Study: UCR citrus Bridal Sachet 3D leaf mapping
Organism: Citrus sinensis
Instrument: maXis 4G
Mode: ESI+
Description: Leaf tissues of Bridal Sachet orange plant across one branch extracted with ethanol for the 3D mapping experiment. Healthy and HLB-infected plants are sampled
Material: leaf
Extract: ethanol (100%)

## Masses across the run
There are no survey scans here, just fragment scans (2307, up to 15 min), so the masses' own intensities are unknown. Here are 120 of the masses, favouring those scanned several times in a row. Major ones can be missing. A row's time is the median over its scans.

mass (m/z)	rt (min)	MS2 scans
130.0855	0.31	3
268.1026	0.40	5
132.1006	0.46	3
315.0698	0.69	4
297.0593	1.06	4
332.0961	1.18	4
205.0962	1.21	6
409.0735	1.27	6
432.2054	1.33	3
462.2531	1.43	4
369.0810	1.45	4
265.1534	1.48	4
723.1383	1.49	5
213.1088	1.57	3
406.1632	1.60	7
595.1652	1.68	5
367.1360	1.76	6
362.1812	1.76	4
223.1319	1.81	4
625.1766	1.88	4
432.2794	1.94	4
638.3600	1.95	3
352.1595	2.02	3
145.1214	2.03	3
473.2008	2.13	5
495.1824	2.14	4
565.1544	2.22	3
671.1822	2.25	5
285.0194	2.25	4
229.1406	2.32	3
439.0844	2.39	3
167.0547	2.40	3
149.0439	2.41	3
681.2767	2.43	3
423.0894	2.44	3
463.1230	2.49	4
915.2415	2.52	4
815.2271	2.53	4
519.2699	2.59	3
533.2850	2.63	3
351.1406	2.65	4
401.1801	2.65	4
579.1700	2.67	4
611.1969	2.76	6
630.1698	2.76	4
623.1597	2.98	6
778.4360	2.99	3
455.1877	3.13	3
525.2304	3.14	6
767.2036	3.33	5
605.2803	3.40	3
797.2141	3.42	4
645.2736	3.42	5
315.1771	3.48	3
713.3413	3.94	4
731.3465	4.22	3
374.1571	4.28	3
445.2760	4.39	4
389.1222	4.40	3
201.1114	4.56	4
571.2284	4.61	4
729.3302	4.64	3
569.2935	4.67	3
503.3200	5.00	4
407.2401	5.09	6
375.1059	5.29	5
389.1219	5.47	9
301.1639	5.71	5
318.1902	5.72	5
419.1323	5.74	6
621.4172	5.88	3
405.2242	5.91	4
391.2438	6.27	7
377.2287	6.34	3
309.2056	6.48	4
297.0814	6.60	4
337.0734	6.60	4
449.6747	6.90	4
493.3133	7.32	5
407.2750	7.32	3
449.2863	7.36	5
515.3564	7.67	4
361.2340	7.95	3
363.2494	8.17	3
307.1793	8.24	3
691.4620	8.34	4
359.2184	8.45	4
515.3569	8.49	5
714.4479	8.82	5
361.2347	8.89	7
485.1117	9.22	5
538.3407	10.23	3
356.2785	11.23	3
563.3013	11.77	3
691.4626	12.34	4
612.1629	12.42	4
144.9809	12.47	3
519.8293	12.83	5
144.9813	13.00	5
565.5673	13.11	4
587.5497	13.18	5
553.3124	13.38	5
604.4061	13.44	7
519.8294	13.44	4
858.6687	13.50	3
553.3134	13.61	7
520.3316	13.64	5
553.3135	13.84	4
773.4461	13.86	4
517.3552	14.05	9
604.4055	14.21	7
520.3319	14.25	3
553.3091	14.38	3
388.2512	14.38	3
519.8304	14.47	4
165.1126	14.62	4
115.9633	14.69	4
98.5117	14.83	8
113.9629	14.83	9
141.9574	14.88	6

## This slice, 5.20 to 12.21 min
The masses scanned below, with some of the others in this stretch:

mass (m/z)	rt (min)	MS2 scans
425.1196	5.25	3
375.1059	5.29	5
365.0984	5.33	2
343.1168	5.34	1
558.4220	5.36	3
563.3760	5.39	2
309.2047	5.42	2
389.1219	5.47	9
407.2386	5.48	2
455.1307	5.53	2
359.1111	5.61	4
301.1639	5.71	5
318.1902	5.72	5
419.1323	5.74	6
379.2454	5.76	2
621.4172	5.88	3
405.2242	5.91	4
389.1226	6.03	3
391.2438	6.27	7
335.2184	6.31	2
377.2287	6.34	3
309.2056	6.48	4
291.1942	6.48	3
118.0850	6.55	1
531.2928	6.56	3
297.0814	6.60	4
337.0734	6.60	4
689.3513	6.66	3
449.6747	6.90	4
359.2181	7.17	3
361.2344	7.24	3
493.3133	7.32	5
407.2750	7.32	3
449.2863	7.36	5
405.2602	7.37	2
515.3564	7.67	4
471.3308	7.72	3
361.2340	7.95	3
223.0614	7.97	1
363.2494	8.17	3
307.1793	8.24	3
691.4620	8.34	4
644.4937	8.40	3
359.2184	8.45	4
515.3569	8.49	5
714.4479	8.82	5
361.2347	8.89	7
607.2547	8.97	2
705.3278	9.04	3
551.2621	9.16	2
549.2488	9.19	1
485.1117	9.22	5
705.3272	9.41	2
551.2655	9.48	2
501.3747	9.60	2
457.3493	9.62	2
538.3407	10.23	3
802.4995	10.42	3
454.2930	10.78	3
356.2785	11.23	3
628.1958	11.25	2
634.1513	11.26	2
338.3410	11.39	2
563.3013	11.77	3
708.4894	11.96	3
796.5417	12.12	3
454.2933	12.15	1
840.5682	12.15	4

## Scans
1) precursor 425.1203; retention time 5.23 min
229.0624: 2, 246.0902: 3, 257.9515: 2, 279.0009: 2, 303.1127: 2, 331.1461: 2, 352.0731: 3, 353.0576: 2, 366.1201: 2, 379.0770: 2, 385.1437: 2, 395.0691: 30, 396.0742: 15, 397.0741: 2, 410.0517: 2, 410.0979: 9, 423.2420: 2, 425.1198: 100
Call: C21H22NaO8+; most likely C21H22O8 as [M+Na]+. No structure assigned. Class: Flavonoids. This scan alone may not settle the call.
Fragment ions: 425.1198 = C21H22NaO8+ precursor; 395.0691 = C19H16NaO8+ (C2H6 lost); 379.0770 = C19H16NaO7+ (C2H6O lost)

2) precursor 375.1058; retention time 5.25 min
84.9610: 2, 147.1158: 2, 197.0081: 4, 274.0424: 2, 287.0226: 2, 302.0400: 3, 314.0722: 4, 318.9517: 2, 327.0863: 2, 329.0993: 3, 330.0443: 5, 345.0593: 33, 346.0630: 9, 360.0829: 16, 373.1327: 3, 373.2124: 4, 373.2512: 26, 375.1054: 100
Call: C19H19O8+; most likely C19H18O8 as [M+H]+. No structure assigned. This scan alone may not settle the call.
Fragment ions: 375.1054 = C19H19O8+ precursor; 345.0593 = C17H13O8+ (C2H6 lost); 329.0993 = C18H17O6+ (CH2O2 lost); 327.0863 = C18H15O6+ (CH4O2 lost); 197.0081 = C8H5O6+; 147.1158 = C11H15+

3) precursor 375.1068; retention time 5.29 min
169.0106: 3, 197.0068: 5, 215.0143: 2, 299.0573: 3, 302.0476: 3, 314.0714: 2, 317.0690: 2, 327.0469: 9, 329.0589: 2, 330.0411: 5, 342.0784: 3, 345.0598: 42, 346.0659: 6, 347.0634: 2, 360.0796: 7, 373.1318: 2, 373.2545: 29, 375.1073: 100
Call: C19H19O8+; most likely C19H18O8 as [M+H]+. No structure assigned. This scan alone may not settle the call.
Fragment ions: 375.1073 = C19H19O8+ precursor; 345.0598 = C17H13O8+ (C2H6 lost); 327.0469 = C17H11O7+; 197.0068 = C8H5O6+

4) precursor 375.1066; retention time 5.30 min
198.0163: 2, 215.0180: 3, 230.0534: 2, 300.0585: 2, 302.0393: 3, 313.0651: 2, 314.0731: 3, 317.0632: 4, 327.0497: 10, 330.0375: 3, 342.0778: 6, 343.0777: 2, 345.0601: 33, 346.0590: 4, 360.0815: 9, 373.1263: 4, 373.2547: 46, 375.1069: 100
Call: Composition C19H19O8+; not identified further. Class: Flavonoids.
Fragment ions: 375.1069 = C19H19O8+ precursor; 345.0601 = C17H13O8+ (C2H6 lost); 343.0777 = C18H15O7+ (CH4O lost); 327.0497 = C17H11O7+; 317.0632 = C16H13O7+ (C3H6O lost); 215.0180 = C8H7O7+

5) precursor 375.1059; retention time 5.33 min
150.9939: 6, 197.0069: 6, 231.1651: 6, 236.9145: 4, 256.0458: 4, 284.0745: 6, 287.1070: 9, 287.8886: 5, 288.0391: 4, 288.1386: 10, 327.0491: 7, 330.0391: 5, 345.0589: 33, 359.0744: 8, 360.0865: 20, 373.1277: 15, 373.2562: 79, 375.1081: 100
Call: Tentative composition C19H19O8+.

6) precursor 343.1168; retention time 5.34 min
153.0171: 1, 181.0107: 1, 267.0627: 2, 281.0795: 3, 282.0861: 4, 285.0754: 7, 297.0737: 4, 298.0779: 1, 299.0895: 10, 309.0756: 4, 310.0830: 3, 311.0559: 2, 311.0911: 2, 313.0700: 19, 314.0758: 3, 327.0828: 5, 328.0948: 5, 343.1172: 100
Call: Scutellarein tetramethyl ether, C19H18O6, [M+H]+, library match (level 2). SMILES COc1ccc(-c2cc(=O)c3c(OC)c(OC)c(OC)cc3o2)cc1.
Fragment ions: 343.1172 = C19H19O6+ precursor; 327.0828 = C18H15O6+ (CH4 lost); 313.0700 = C17H13O6+ (C2H6 lost); 311.0911 = C18H15O5+ (CH4O lost); 309.0756 = C18H13O5+; 299.0895 = C17H15O5+ (C2H4O lost); 297.0737 = C17H13O5+ (C2H6O lost); 285.0754 = C16H13O5+ (C3H6O lost); 281.0795 = C17H13O4+ (C2H6O2 lost); 267.0627 = C16H11O4+ (C3H8O2 lost); 181.0107 = C8H5O5+; 153.0171 = C7H5O4+

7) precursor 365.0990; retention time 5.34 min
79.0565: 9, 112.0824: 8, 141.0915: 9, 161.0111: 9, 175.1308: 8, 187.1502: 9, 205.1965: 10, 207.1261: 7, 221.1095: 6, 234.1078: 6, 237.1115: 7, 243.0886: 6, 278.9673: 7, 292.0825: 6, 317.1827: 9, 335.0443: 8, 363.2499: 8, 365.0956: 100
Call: Comes out with scan 6, and the two masses fit one molecule, C19H18O6, as [M+H]+ there and [M+Na]+ here. That would make the ion C19H18NaO6+.

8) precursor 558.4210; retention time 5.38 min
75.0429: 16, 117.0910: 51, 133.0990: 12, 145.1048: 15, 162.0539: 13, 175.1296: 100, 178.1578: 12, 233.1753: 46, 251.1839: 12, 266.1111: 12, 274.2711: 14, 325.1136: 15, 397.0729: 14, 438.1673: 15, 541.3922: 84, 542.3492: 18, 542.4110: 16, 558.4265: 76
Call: Precursor loses NH3 to 541.3922. Fragments with one fitting formula: 75.0429 C3H7O2+. No confident formula. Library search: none.

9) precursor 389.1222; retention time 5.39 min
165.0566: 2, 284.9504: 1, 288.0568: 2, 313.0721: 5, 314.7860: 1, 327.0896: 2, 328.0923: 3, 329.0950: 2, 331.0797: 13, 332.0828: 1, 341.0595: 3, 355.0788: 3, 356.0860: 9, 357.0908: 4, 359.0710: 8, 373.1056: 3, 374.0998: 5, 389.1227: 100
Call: [M+H]+ of C20H20O8; probably Artemetin, COc1ccc(-c2oc3cc(OC)c(OC)c(O)c3c(=O)c2OC)cc1OC or a near isomer. This scan alone may not settle the call.
Chance of each structure for C20H20O8 [M+H]+: Artemetin, COc1ccc(-c2oc3cc(OC)c(OC)c(O)c3c(=O)c2OC)cc1OC (41%); 7-Hydroxy-3,5,6,3',4'-pentamethoxyflavone, COc1ccc(-c2oc3cc(O)c(OC)c(OC)c3c(=O)c2OC)cc1OC (3%); something else (56%)
Fragment ions: 389.1227 = C20H21O8+ precursor; 355.0788 = C19H15O7+; 331.0797 = C17H15O7+ (C3H6O lost); 313.0721 = C17H13O6+ (C3H8O2 lost)

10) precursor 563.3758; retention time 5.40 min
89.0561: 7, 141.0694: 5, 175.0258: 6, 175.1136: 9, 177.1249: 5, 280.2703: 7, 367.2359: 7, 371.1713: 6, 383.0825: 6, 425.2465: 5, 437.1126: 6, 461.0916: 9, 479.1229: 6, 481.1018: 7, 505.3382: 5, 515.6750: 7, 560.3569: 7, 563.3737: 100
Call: Tentative composition C27H56NaO10+. This ion alone may not settle the call.

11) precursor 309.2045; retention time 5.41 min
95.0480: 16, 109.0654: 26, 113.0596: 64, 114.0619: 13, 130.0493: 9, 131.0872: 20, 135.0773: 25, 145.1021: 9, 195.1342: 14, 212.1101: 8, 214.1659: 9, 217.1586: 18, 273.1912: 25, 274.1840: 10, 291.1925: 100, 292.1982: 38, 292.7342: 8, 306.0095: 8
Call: Tentative composition C18H29O4+. This scan alone may not settle the call.
Fragment ions: 291.1925 = C18H27O3+ (H2O lost); 217.1586 = C15H21O+ (C3H8O3 lost); 145.1021 = C11H13+; 113.0596 = C6H9O2+; 109.0654 = C7H9O+; 95.0480 = C6H7O+

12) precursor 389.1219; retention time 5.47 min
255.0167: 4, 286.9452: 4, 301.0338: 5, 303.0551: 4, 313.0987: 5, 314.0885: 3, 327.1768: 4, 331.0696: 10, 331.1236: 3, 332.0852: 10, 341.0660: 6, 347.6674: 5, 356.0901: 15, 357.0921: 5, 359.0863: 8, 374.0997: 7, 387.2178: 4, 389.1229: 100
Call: Tentative composition C20H21O8+. This scan alone may not settle the call.

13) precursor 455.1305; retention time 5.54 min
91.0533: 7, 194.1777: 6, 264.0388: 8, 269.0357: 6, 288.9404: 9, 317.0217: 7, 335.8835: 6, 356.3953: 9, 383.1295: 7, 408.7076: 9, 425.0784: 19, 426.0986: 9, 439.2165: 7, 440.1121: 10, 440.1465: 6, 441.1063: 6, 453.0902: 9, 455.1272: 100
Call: Tentative composition C22H24NaO9+. This scan alone may not settle the call.

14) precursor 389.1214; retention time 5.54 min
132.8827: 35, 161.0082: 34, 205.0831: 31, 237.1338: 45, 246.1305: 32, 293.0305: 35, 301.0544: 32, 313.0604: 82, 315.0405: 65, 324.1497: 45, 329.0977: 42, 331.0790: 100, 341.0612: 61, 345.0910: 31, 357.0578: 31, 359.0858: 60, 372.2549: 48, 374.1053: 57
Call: Precursor loses C2H4O2 to 329.0977. No confident formula. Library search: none.

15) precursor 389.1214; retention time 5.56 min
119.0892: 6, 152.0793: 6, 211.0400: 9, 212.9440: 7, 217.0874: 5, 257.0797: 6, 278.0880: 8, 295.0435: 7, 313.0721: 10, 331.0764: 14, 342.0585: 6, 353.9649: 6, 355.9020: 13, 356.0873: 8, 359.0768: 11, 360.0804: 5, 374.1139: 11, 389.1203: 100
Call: Tentative composition C20H21O8+. This scan alone may not settle the call.

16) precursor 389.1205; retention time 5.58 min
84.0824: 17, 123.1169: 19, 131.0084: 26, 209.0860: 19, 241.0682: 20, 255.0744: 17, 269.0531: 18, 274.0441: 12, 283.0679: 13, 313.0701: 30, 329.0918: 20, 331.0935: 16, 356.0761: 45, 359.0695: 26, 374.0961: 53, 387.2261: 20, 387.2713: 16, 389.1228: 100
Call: Fragments with one fitting formula: 123.1169 C9H15+. No confident formula. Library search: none.

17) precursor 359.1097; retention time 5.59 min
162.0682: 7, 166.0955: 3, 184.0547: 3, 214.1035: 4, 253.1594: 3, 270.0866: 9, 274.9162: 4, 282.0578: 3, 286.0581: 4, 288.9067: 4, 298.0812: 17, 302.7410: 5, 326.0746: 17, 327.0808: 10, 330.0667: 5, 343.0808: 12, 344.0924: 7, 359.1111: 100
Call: Tentative composition C19H19O7+.

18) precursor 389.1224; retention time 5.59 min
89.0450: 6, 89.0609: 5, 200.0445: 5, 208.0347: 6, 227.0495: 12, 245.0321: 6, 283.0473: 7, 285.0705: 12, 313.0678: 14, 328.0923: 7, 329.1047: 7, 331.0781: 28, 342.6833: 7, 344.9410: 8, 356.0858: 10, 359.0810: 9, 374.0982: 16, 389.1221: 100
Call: Tentatively Artemetin, COc1ccc(-c2oc3cc(OC)c(OC)c(O)c3c(=O)c2OC)cc1OC or a related isomer (C20H20O8, [M+H]+).

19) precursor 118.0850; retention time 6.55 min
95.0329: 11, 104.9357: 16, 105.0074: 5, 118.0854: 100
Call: Tentative composition C5H12NO2+. This scan alone may not settle the call.

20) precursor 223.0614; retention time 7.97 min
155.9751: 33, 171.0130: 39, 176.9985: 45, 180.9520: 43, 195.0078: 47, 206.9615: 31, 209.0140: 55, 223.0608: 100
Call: Likely siloxane background ion. This scan alone may not settle the call.

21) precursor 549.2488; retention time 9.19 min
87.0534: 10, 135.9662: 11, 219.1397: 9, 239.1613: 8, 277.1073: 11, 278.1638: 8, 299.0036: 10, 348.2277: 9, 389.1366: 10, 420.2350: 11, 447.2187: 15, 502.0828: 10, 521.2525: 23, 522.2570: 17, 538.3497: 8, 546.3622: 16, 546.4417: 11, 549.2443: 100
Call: Precursor loses CO to 521.2525. Fragments with one fitting formula: 87.0534 C3H7N2O+. No confident formula. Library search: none.

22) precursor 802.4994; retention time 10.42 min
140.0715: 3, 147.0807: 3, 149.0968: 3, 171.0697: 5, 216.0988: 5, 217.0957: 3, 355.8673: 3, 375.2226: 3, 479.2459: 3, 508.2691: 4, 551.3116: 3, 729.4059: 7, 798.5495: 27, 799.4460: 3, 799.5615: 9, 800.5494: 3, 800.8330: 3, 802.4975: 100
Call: Fragments with one fitting formula: 140.0715 C7H10NO2+. No confident formula. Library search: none.

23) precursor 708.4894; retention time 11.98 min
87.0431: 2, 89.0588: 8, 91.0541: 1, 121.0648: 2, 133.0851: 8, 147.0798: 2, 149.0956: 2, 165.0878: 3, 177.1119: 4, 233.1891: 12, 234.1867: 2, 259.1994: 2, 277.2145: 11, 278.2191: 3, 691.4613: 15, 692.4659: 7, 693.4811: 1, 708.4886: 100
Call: C36H70NO12+; most likely C36H66O12 as [M+NH4]+. No structure assigned.
Chance of each structure for C36H66O12 [M+NH4]+: Octoxynol-11, CC(C)(C)CC(C)(C)c1ccc(OCCOCCOCCOCCOCCOCCOCCOCCOCCOCCOCCO)cc1 (51%); CCCCCCCCc1ccc(OCCOCCOCCOCCOCCOCCOCCOCCOCCOCCOCCO)cc1 (11%); something else (38%)
Fragment ions: 708.4886 = C36H70NO12+ precursor; 691.4613 = C36H67O12+ (NH3 lost); 277.2145 = C18H29O2+; 233.1891 = C16H25O+; 177.1119 = C8H17O4+; 149.0956 = C10H13O+; 147.0798 = C10H11O+; 133.0851 = C6H13O3+; 121.0648 = C8H9O+; 91.0541 = C7H7+; 89.0588 = C4H9O2+; 87.0431 = C4H7O2+

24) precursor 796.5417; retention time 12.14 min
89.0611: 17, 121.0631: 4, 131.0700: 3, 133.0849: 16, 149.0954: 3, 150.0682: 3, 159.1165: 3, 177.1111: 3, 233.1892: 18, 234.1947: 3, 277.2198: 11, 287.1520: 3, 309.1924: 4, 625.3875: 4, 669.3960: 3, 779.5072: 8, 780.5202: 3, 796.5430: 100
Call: Composition C40H78NO14+; not identified further.
Fragment ions: 796.5430 = C40H78NO14+ precursor; 779.5072 = C40H75O14+ (NH3 lost); 233.1892 = C16H25O+; 177.1111 = C8H17O4+; 159.1165 = C12H15+; 149.0954 = C10H13O+; 133.0849 = C6H13O3+; 131.0700 = C6H11O3+; 121.0631 = C8H9O+

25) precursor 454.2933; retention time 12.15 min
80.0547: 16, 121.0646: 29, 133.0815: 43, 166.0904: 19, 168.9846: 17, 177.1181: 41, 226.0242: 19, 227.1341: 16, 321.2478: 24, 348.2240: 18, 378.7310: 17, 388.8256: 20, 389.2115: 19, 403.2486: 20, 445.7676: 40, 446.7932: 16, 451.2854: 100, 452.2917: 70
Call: No confident formula. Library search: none.

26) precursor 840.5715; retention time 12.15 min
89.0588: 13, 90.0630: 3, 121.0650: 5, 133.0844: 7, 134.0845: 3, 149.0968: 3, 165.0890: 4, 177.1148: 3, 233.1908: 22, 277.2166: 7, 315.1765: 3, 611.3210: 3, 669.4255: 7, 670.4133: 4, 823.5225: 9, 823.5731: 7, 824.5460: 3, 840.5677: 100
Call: Composition C42H82NO15+; not identified further. This scan alone may not settle the call.
Fragment ions: 840.5677 = C42H82NO15+ precursor; 611.3210 = C28H51O14+; 315.1765 = C16H27O6+; 277.2166 = C18H29O2+; 233.1908 = C16H25O+; 165.0890 = C10H13O2+; 149.0968 = C10H13O+; 133.0844 = C6H13O3+; 121.0650 = C8H9O+; 89.0588 = C4H9O2+

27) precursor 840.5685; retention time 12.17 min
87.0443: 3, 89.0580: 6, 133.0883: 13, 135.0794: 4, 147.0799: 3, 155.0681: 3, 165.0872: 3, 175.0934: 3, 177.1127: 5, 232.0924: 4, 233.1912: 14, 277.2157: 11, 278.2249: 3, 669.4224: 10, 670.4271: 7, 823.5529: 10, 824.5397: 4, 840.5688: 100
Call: Composition C42H82NO15+; not identified further. This scan alone may not settle the call.
Fragment ions: 840.5688 = C42H82NO15+ precursor; 824.5397 = C41H78NO15+ (CH4 lost); 277.2157 = C18H29O2+; 233.1912 = C16H25O+; 177.1127 = C8H17O4+; 147.0799 = C10H11O+; 135.0794 = C9H11O+; 89.0580 = C4H9O2+; 87.0443 = C4H7O2+

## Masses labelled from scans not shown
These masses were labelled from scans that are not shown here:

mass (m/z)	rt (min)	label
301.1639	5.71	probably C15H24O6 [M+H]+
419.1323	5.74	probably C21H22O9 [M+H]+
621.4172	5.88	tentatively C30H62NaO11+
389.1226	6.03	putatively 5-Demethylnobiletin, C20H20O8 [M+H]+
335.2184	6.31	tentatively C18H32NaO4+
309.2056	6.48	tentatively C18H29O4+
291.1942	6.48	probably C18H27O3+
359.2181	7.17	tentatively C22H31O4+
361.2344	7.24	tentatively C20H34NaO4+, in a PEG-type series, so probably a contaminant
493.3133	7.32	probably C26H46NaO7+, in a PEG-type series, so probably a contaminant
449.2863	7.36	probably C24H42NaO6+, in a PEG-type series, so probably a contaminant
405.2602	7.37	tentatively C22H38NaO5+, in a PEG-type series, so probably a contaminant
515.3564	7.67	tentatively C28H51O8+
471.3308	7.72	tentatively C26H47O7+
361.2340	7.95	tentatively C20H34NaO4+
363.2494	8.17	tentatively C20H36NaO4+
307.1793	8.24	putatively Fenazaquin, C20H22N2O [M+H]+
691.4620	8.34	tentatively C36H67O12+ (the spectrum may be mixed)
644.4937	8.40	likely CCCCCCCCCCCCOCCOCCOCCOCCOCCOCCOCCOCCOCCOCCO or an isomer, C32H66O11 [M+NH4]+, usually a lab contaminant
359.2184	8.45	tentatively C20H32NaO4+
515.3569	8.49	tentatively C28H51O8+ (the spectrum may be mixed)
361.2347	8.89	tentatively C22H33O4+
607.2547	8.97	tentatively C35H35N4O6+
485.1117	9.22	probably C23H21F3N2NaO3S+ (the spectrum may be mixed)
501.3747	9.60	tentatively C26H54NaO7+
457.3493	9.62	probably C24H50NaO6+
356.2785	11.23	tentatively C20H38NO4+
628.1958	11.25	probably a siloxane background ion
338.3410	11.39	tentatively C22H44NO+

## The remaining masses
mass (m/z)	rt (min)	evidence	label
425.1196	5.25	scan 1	probably C21H22O8 [M+Na]+
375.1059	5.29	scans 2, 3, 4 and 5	probably C19H18O8 [M+H]+
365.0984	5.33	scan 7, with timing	probably [M+Na]+ of the molecule that gives 343.1168 (putatively Scutellarein tetramethyl ether)
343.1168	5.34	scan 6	putatively Scutellarein tetramethyl ether, C19H18O6 [M+H]+
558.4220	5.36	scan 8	unknown
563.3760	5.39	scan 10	tentatively C27H56NaO10+
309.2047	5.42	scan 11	tentatively C18H29O4+
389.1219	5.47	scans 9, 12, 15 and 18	likely Artemetin or an isomer, C20H20O8 [M+H]+
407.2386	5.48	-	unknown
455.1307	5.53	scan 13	tentatively C22H24NaO9+
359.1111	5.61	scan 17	tentatively C19H19O7+
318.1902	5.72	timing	probably [M+NH4]+ of the molecule that gives 301.1639 (C15H24O6)
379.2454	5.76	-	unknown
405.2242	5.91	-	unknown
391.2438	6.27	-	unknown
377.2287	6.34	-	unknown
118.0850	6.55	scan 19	tentatively C5H12NO2+
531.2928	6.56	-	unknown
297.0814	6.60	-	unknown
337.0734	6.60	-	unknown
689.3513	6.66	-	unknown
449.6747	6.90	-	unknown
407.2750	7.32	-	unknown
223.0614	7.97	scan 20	probably a siloxane background ion
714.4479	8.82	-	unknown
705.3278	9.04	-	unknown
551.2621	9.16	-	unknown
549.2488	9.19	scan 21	unknown
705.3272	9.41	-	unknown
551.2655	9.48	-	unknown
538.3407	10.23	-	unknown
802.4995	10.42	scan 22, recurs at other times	unknown (perhaps background, or a peak's tail)
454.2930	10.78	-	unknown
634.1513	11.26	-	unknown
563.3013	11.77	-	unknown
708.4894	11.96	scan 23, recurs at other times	probably C36H66O12 [M+NH4]+ (perhaps background, or a peak's tail)
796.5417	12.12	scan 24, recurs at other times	C40H78NO14+ (perhaps background, or a peak's tail)
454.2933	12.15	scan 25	unknown
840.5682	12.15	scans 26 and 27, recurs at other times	probably C42H82NO15+ (perhaps background, or a peak's tail)

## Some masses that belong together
- At 5.34 min, 2 masses probably come from one molecule, putatively Scutellarein tetramethyl ether (C19H18O6): 343.1168 [M+H]+ and 365.0984 [M+Na]+.
- At 5.71 min, 2 masses probably come from one molecule, C15H24O6: 301.1639 [M+H]+ and 318.1902 [M+NH4]+.